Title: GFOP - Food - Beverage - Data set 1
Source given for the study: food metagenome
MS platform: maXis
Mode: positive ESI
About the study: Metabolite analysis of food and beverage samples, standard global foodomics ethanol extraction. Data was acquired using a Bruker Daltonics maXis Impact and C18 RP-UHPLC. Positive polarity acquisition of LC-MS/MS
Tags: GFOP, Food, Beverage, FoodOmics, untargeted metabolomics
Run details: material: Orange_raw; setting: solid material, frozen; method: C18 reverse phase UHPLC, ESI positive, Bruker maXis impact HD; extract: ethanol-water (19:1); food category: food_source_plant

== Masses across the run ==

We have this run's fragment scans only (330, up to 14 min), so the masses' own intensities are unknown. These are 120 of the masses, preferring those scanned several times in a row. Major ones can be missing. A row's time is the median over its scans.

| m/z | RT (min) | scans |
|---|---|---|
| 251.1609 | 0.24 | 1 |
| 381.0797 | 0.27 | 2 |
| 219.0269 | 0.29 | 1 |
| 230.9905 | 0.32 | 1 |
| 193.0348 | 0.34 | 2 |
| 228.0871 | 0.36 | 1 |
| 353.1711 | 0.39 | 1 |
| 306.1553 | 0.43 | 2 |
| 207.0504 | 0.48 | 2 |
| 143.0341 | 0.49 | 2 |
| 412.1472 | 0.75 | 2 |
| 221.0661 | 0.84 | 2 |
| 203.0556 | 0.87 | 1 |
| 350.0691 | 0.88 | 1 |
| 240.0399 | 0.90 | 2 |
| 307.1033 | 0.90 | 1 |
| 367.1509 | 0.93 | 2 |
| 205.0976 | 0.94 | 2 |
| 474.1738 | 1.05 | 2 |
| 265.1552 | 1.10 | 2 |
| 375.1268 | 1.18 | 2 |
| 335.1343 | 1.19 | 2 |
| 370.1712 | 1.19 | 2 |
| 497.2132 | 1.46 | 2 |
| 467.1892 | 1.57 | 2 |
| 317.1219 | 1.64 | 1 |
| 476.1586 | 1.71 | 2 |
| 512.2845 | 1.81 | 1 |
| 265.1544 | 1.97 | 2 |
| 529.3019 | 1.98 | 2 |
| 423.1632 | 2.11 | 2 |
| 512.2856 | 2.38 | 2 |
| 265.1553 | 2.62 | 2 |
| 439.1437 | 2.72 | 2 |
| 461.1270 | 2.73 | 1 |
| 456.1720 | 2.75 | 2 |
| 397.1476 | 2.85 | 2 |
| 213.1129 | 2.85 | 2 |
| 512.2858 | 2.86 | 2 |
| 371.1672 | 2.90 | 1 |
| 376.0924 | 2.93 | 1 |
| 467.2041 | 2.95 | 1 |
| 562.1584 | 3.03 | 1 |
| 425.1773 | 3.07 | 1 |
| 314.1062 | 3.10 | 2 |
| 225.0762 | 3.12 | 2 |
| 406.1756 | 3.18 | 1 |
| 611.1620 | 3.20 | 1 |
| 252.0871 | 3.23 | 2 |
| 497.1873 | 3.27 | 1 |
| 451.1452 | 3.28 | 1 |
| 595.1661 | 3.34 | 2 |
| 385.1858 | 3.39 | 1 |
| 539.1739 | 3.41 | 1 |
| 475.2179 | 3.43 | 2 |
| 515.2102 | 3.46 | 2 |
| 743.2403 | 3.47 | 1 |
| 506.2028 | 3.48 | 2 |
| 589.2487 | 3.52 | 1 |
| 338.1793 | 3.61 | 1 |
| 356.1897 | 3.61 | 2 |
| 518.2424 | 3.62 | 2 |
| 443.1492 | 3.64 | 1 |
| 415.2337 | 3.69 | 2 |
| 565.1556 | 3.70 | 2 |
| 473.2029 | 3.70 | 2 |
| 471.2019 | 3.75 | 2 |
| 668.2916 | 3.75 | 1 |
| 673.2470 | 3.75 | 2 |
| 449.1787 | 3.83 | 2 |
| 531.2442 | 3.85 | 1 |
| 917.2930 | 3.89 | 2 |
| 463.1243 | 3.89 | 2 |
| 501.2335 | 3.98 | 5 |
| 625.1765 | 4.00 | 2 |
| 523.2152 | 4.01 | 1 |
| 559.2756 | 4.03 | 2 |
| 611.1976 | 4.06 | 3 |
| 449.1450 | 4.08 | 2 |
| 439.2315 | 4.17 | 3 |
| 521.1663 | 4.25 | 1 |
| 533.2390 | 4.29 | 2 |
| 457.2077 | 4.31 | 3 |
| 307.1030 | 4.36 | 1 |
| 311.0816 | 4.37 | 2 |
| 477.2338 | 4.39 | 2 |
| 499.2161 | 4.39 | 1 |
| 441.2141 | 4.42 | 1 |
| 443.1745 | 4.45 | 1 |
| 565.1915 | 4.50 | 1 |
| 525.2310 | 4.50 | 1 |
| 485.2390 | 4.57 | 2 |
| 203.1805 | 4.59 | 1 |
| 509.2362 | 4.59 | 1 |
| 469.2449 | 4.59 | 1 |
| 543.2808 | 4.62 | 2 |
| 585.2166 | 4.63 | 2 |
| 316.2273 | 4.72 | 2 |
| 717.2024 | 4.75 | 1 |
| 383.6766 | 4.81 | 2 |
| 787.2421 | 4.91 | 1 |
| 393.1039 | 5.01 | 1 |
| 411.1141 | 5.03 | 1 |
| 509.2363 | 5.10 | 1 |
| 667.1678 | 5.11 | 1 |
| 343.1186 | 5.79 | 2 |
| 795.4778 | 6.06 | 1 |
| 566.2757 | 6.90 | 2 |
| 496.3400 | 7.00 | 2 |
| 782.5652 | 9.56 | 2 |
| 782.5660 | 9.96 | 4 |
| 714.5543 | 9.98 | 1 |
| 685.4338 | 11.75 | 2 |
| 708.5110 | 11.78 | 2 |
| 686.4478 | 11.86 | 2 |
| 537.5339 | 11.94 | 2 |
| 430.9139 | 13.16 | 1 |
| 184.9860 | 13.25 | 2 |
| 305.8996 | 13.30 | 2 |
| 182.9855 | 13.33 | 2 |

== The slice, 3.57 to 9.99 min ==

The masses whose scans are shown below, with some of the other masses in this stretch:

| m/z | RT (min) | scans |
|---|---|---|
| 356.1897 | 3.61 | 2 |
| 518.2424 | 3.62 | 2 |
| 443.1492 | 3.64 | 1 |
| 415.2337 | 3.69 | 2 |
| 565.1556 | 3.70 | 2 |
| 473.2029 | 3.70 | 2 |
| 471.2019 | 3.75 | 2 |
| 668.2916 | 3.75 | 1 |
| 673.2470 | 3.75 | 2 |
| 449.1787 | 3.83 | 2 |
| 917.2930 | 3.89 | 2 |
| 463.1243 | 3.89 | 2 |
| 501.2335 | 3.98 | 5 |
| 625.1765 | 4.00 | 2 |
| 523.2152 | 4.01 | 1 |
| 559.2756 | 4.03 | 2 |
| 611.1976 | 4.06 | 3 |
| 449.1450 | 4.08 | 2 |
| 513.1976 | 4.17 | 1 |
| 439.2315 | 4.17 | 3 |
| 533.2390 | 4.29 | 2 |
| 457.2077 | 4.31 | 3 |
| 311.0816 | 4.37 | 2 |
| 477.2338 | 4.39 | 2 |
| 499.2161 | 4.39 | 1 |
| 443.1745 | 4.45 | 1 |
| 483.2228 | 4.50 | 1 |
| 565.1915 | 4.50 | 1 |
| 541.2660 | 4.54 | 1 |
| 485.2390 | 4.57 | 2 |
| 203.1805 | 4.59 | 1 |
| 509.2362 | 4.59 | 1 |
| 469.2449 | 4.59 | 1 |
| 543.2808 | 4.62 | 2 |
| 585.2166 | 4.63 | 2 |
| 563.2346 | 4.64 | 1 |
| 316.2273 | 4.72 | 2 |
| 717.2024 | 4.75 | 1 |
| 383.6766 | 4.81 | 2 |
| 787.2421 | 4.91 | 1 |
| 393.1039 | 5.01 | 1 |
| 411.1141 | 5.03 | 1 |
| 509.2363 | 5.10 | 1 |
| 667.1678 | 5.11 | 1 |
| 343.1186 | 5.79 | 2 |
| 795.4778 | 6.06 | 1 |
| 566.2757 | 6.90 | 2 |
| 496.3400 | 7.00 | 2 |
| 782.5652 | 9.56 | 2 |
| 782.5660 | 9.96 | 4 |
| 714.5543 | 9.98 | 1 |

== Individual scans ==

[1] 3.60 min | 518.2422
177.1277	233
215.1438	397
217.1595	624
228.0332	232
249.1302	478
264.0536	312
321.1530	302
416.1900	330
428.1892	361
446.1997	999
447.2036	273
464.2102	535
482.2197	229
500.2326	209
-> Neutral losses: H2O to 500.2326, 3 H2O to 464.2102.

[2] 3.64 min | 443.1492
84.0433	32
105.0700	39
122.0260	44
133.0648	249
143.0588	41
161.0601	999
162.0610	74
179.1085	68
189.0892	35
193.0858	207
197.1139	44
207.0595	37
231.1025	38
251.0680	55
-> Likely formula C19H26N2O8S ([M+H]+, ion C19H27N2O8S+). Estimated probability 0.86. Class: Carboxylic acids and derivatives.
Candidates for C19H26N2O8S [M+H]+, with the chance of each:
  N-gamma-glutamyl-S-sinapyl-cysteine, COc1cc(C=CCSCC(NC(=O)CCC(N)C(=O)O)C(=O)O)cc(OC)c1O (0.27)
  none of these (0.73)
Annotated peaks:
  251.0680 = C11H11N2O5+
  197.1139 = C6H17N2O5+
  193.0858 = C11H13O3+
  161.0601 = C10H9O2+
  133.0648 = C9H9O+

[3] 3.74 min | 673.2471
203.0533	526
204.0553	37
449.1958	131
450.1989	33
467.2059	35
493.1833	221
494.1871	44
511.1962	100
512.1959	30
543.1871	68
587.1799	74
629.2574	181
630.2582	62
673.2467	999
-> [M+Na]+ of C32H42O14; a weak lead is CC1(C)OC2CC(=O)OCC23C1CC(=O)C1(C)C3CCC(C)(C(OC2OC(CO)C(O)C(O)C2O)c2ccoc2)C12OC2C(=O)O or something close to it. Estimated probability 0.55. Class: Prenol lipids.
Annotated peaks:
  673.2467 = precursor
  629.2574 = C31H42NaO12+ loss of CO2
  511.1962 = C26H32NaO9+
  493.1833 = C26H30NaO8+
  203.0533 = C6H12NaO6+

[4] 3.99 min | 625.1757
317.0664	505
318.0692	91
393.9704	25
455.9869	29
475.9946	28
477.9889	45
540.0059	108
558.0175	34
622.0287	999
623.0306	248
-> Ion formula C28H33O16+; adduct and structure open. Much of the strong signal is not assigned to this ion.

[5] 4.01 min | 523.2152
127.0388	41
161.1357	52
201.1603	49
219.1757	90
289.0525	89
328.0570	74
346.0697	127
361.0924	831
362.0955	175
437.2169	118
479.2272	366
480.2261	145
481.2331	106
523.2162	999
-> Tentative composition C24H36NaO11+.

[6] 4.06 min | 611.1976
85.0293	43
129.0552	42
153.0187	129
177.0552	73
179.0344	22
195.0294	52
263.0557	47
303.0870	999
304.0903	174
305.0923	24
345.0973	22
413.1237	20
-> [M+H]+ of C28H34O15; a weak lead is Hesperidin, COc1ccc(C2CC(=O)c3c(O)cc(OC4OC(COC5OC(C)C(O)C(O)C5O)C(O)C(O)C4O)cc3O2)cc1O or something close to it. Estimated probability 0.52. Class: Flavonoids.
Annotated peaks:
  303.0870 = C16H15O6+
  263.0557 = C13H11O6+
  195.0294 = C9H7O5+
  177.0552 = C10H9O3+
  153.0187 = C7H5O4+
  129.0552 = C6H9O3+
  85.0293 = C4H5O2+

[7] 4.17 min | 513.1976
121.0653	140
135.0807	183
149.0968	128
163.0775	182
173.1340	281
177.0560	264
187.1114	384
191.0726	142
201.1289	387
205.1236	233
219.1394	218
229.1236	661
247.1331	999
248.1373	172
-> Likely formula C24H32O12 ([M+H]+, ion C24H33O12+). Estimated probability 0.88.
Annotated peaks:
  247.1331 = C15H19O3+
  229.1236 = C15H17O2+
  219.1394 = C14H19O2+
  205.1236 = C13H17O2+
  201.1289 = C14H17O+
  187.1114 = C13H15O+
  177.0560 = C10H9O3+
  173.1340 = C13H17+
  149.0968 = C10H13O+
  135.0807 = C9H11O+
  121.0653 = C8H9O+

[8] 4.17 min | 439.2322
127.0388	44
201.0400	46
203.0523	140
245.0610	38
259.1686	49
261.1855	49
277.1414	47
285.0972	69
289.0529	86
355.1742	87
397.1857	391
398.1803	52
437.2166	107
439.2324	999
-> Tentative composition C21H36NaO8+. This scan alone may not settle the call. Estimated probability 0.69.
Annotated peaks:
  439.2324 = precursor
  397.1857 = C18H30NaO8+ loss of C3H6
  355.1742 = C16H28NaO7+ loss of C5H8O
  285.0972 = C13H17O7+
  277.1414 = C14H22NaO4+
  261.1855 = C17H25O2+
  259.1686 = C15H24NaO2+
  203.0523 = C6H12NaO6+
  201.0400 = C8H9O6+
  127.0388 = C6H7O3+

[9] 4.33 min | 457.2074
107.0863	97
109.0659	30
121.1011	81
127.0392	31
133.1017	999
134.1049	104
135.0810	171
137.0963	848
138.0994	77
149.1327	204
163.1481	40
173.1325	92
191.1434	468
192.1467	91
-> Ion formula C22H33O10+; adduct and structure open. Estimated probability 0.98. Class: Fatty Acyls.
Annotated peaks:
  191.1434 = C13H19O+
  173.1325 = C13H17+
  149.1327 = C11H17+
  137.0963 = C9H13O+
  135.0810 = C9H11O+
  133.1017 = C10H13+
  121.1011 = C9H13+
  107.0863 = C8H11+

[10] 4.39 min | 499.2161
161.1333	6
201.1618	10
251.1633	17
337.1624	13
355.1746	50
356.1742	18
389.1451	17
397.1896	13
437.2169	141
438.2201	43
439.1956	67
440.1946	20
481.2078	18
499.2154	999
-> Likely formula C22H36O11 ([M+Na]+, ion C22H36NaO11+). Estimated probability 0.99. Class: Saccharolipids.
Candidates for C22H36O11 [M+Na]+, with the chance of each:
  CC(O)(CC(=O)O)CC(=O)OCC1OC(OC2CC3C(O)CC2(C)C3(C)C)C(O)C(O)C1O (0.21)
  none of these (0.79)
Annotated peaks:
  499.2154 = precursor
  481.2078 = C22H34NaO10+ loss of H2O
  439.1956 = C20H32NaO9+ loss of C2H4O2
  437.2169 = C21H34NaO8+ loss of CH2O3
  337.1624 = C16H26NaO6+
  251.1633 = C13H24NaO3+
  161.1333 = C12H17+

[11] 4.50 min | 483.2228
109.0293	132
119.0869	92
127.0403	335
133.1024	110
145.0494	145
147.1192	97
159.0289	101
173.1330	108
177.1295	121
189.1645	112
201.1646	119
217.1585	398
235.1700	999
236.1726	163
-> Ion formula C24H35O10+; adduct and structure open. Estimated probability 0.97. Class: Prenol lipids.
Annotated peaks:
  235.1700 = C15H23O2+
  217.1585 = C15H21O+
  201.1646 = C15H21+
  189.1645 = C14H21+
  173.1330 = C13H17+
  159.0289 = C6H7O5+
  145.0494 = C6H9O4+
  133.1024 = C10H13+
  127.0403 = C6H7O3+
  119.0869 = C9H11+
  109.0293 = C6H5O2+

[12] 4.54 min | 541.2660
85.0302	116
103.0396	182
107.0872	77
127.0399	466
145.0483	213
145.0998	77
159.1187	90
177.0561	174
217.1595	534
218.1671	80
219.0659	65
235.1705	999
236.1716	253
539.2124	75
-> Likely formula C27H40O11 ([M+H]+, ion C27H41O11+). Estimated probability 0.97.
Annotated peaks:
  235.1705 = C15H23O2+
  219.0659 = C12H11O4+
  217.1595 = C15H21O+
  177.0561 = C10H9O3+
  127.0399 = C6H7O3+
  103.0396 = C4H7O3+

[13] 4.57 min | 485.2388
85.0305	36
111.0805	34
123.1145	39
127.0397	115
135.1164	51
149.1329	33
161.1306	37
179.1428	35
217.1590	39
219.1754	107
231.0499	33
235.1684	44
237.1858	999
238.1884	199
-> Ion formula C24H37O10+; adduct and structure open. Estimated probability 0.99. Class: Prenol lipids.
Annotated peaks:
  237.1858 = C15H25O2+
  219.1754 = C15H23O+
  135.1164 = C10H15+
  127.0397 = C6H7O3+

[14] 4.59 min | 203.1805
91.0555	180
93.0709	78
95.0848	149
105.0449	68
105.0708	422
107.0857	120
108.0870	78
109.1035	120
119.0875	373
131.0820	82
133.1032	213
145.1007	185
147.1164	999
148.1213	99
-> Ion formula C15H23+; adduct and structure open. May be an in-source fragment. Estimated probability 0.95.
Annotated peaks:
  147.1164 = C11H15+ loss of C4H8
  145.1007 = C11H13+ loss of C4H10
  107.0857 = C8H11+ loss of C7H12
  105.0708 = C8H9+ loss of C7H14
  93.0709 = C7H9+
  91.0555 = C7H7+

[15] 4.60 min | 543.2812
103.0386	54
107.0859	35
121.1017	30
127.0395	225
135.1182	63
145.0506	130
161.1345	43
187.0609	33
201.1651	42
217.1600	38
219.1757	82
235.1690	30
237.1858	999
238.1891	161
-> Ion formula C27H43O11+; adduct and structure open. Estimated probability 0.98.
Annotated peaks:
  237.1858 = C15H25O2+
  219.1757 = C15H23O+
  201.1651 = C15H21+
  145.0506 = C6H9O4+
  135.1182 = C10H15+
  127.0395 = C6H7O3+
  103.0386 = C4H7O3+

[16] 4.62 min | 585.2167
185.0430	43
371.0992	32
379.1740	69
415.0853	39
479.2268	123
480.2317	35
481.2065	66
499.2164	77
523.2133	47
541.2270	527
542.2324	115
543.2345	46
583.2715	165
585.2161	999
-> Likely formula C25H38O14 ([M+Na]+, ion C25H38NaO14+). Estimated probability 0.97.
Annotated peaks:
  585.2161 = precursor
  541.2270 = C24H38NaO12+ loss of CO2
  499.2164 = C22H36NaO11+ loss of C3H2O3
  479.2268 = C23H36NaO9+
  415.0853 = C15H20NaO12+
  379.1740 = C18H28NaO7+
  371.0992 = C16H19O10+
  185.0430 = C6H10NaO5+

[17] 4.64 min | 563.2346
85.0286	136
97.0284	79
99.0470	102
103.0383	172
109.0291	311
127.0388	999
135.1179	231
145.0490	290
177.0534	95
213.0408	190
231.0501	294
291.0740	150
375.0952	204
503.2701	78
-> Appears at about the same time as scan 16, and together they fit one molecule, C25H38O14, as [M+Na]+ there and [M+H]+ here. So this ion is probably C25H39O14+.
Annotated peaks:
  375.0952 = C15H19O11+
  231.0501 = C9H11O7+
  213.0408 = C9H9O6+
  135.1179 = C10H15+
  127.0388 = C6H7O3+
  109.0291 = C6H5O2+
  103.0383 = C4H7O3+
  97.0284 = C5H5O2+
  85.0286 = C4H5O2+

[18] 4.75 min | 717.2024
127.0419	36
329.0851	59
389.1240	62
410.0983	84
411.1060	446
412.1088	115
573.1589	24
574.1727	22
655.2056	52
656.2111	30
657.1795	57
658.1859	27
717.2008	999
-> Likely formula C32H38O17 ([M+Na]+, ion C32H38NaO17+). Estimated probability 0.94.
Annotated peaks:
  717.2008 = precursor
  657.1795 = C30H34NaO15+ loss of C2H4O2
  573.1589 = C26H30NaO13+
  411.1060 = C20H20NaO8+
  410.0983 = C20H19NaO8+•
  389.1240 = C20H21O8+
  329.0851 = C12H18NaO9+

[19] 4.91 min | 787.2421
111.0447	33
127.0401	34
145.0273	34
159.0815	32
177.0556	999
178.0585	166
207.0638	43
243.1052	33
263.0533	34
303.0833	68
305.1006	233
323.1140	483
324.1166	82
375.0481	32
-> Ion formula C38H43O18+; adduct and structure open. Estimated probability 0.98. Class: Flavonoids.
Annotated peaks:
  323.1140 = C16H19O7+
  177.0556 = C10H9O3+

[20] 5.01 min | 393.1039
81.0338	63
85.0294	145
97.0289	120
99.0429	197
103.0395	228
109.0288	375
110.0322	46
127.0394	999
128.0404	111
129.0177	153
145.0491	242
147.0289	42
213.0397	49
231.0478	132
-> Ion formula C15H21O12+; adduct and structure open. Estimated probability 0.98.
Annotated peaks:
  213.0397 = C9H9O6+
  147.0289 = C5H7O5+
  145.0491 = C6H9O4+
  127.0394 = C6H7O3+
  109.0288 = C6H5O2+
  103.0395 = C4H7O3+
  97.0289 = C5H5O2+
  85.0294 = C4H5O2+
  81.0338 = C5H5O+

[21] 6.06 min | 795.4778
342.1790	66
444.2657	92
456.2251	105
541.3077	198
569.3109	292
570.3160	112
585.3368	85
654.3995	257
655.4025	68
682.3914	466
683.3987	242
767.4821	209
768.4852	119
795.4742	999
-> Likely formula C41H62N8O8 ([M+H]+, ion C41H63N8O8+). Estimated probability 0.99. Class: Carboxylic acids and derivatives.
Candidates for C41H62N8O8 [M+H]+, with the chance of each:
  CC(C)CC1N=C(O)C(CC(C)C)N=C(O)C(CC(C)C)N=C(O)CN=C(O)CN=C(O)C(Cc2ccccc2)N=C(O)C2CCCN2C(=O)C2CCCN2C1=O (0.20)
  CCC(C)C1N=C(O)C(CC(C)C)N=C(O)C(CC(C)C)N=C(O)CN=C(O)CN=C(O)C(Cc2ccccc2)N=C(O)C2CCCN2C(=O)C2CCCN2C1=O (in silico) (0.05)
  CCC(C)C1N=C(O)C(CC(C)C)N=C(O)CN=C(O)CN=C(O)C(Cc2ccccc2)N=C(O)C2CCCN2C(=O)C2CCCN2C(=O)C(CC(C)C)N=C1O (in silico) (0.05)
  CCC(C)C1N=C(O)CN=C(O)CN=C(O)C(Cc2ccccc2)N=C(O)C2CCCN2C(=O)C2CCCN2C(=O)C(CC(C)C)N=C(O)C(CC(C)C)N=C1O (in silico) (0.03)
  none of these (0.67)
Annotated peaks:
  795.4742 = precursor
  767.4821 = C40H63N8O7+ loss of CO
  682.3914 = C35H52N7O7+
  541.3077 = C34H41N2O4+
  456.2251 = C23H30N5O5+
  444.2657 = C28H34N3O2+
  342.1790 = C14H24N5O5+

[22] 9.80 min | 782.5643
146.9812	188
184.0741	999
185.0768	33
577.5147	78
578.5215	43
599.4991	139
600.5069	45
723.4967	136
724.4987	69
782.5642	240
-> Ion formula C42H82NNaO8P+; adduct and structure open. Estimated probability 0.97. Class: Glycerophospholipids.
Annotated peaks:
  723.4967 = C39H73NaO8P+ loss of C3H9N

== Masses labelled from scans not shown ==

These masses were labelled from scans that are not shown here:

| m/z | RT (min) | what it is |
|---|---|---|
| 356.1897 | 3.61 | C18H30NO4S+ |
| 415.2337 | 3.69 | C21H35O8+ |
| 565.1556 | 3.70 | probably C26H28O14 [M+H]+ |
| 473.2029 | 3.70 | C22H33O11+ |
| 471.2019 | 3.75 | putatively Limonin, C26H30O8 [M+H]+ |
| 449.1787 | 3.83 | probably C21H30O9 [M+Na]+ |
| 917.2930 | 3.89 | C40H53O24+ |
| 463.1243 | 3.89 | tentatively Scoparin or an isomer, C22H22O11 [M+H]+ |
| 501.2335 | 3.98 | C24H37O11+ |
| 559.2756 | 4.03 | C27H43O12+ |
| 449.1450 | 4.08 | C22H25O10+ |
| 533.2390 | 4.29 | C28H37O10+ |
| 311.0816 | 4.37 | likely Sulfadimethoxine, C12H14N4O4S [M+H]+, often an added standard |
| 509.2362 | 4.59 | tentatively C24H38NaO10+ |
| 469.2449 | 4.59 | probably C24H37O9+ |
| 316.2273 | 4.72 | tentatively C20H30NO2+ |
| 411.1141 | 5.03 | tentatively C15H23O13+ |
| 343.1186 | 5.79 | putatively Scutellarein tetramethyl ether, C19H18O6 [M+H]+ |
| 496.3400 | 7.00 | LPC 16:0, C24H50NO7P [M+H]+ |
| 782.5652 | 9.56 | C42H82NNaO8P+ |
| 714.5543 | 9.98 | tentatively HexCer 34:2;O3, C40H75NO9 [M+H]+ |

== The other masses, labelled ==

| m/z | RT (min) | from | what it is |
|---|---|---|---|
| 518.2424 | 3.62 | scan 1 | unknown |
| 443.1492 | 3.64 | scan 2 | probably C19H26N2O8S [M+H]+ |
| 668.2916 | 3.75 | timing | probably [M+NH4]+ of the molecule that gives 673.2470 (C32H42O14) |
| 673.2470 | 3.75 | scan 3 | tentatively CC1(C)OC2CC(=O)OCC23C1CC(=O)C1(C)C3CCC(C)(C(OC2OC(CO)C(O)C(O)C2O)c2ccoc2)C12OC2C(=O)O or an isomer, C32H42O14 [M+Na]+ |
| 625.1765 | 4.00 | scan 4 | probably C28H33O16+ (the spectrum may be mixed) |
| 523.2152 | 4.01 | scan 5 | tentatively C24H36NaO11+ |
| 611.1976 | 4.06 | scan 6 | tentatively Hesperidin or an isomer, C28H34O15 [M+H]+ |
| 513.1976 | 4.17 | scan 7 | probably C24H32O12 [M+H]+ |
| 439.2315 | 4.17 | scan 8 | tentatively C21H36NaO8+ |
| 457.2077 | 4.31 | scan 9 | C22H33O10+ |
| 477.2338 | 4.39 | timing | probably [M+H]+ of the molecule that gives 499.2161 (C22H36O11) |
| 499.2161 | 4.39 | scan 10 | probably C22H36O11 [M+Na]+ |
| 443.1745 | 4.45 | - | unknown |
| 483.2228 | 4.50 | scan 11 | C24H35O10+ |
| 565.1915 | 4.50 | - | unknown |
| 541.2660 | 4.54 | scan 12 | probably C27H40O11 [M+H]+ |
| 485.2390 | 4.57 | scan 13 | C24H37O10+ |
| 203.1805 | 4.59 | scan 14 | probably C15H23+ |
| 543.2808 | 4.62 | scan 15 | C27H43O11+ |
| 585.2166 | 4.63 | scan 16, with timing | probably [M+Na]+ of the molecule that gives 563.2346 (C25H38O14) |
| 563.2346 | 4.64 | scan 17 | probably C25H38O14 [M+H]+ |
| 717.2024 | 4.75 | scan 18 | probably C32H38O17 [M+Na]+ |
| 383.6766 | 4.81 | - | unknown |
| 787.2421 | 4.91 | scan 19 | C38H43O18+ |
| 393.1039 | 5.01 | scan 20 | C15H21O12+ |
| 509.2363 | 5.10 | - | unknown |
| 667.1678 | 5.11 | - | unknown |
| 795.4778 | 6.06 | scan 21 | probably C41H62N8O8 [M+H]+ |
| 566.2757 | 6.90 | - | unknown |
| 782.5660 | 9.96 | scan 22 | C42H82NNaO8P+ |

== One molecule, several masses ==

- At 3.75 min, 2 masses probably come from one molecule, tentatively CC1(C)OC2CC(=O)OCC23C1CC(=O)C1(C)C3CCC(C)(C(OC2OC(CO)C(O)C(O)C2O)c2ccoc2)C12OC2C(=O)O or an isomer (C32H42O14): 673.2470 [M+Na]+ and 668.2916 [M+NH4]+.
- At 4.39 min, 2 masses probably come from one molecule, C22H36O11: 499.2161 [M+Na]+ and 477.2338 [M+H]+.
- At 4.64 min, 2 masses probably come from one molecule, C25H38O14: 563.2346 [M+H]+ and 585.2166 [M+Na]+.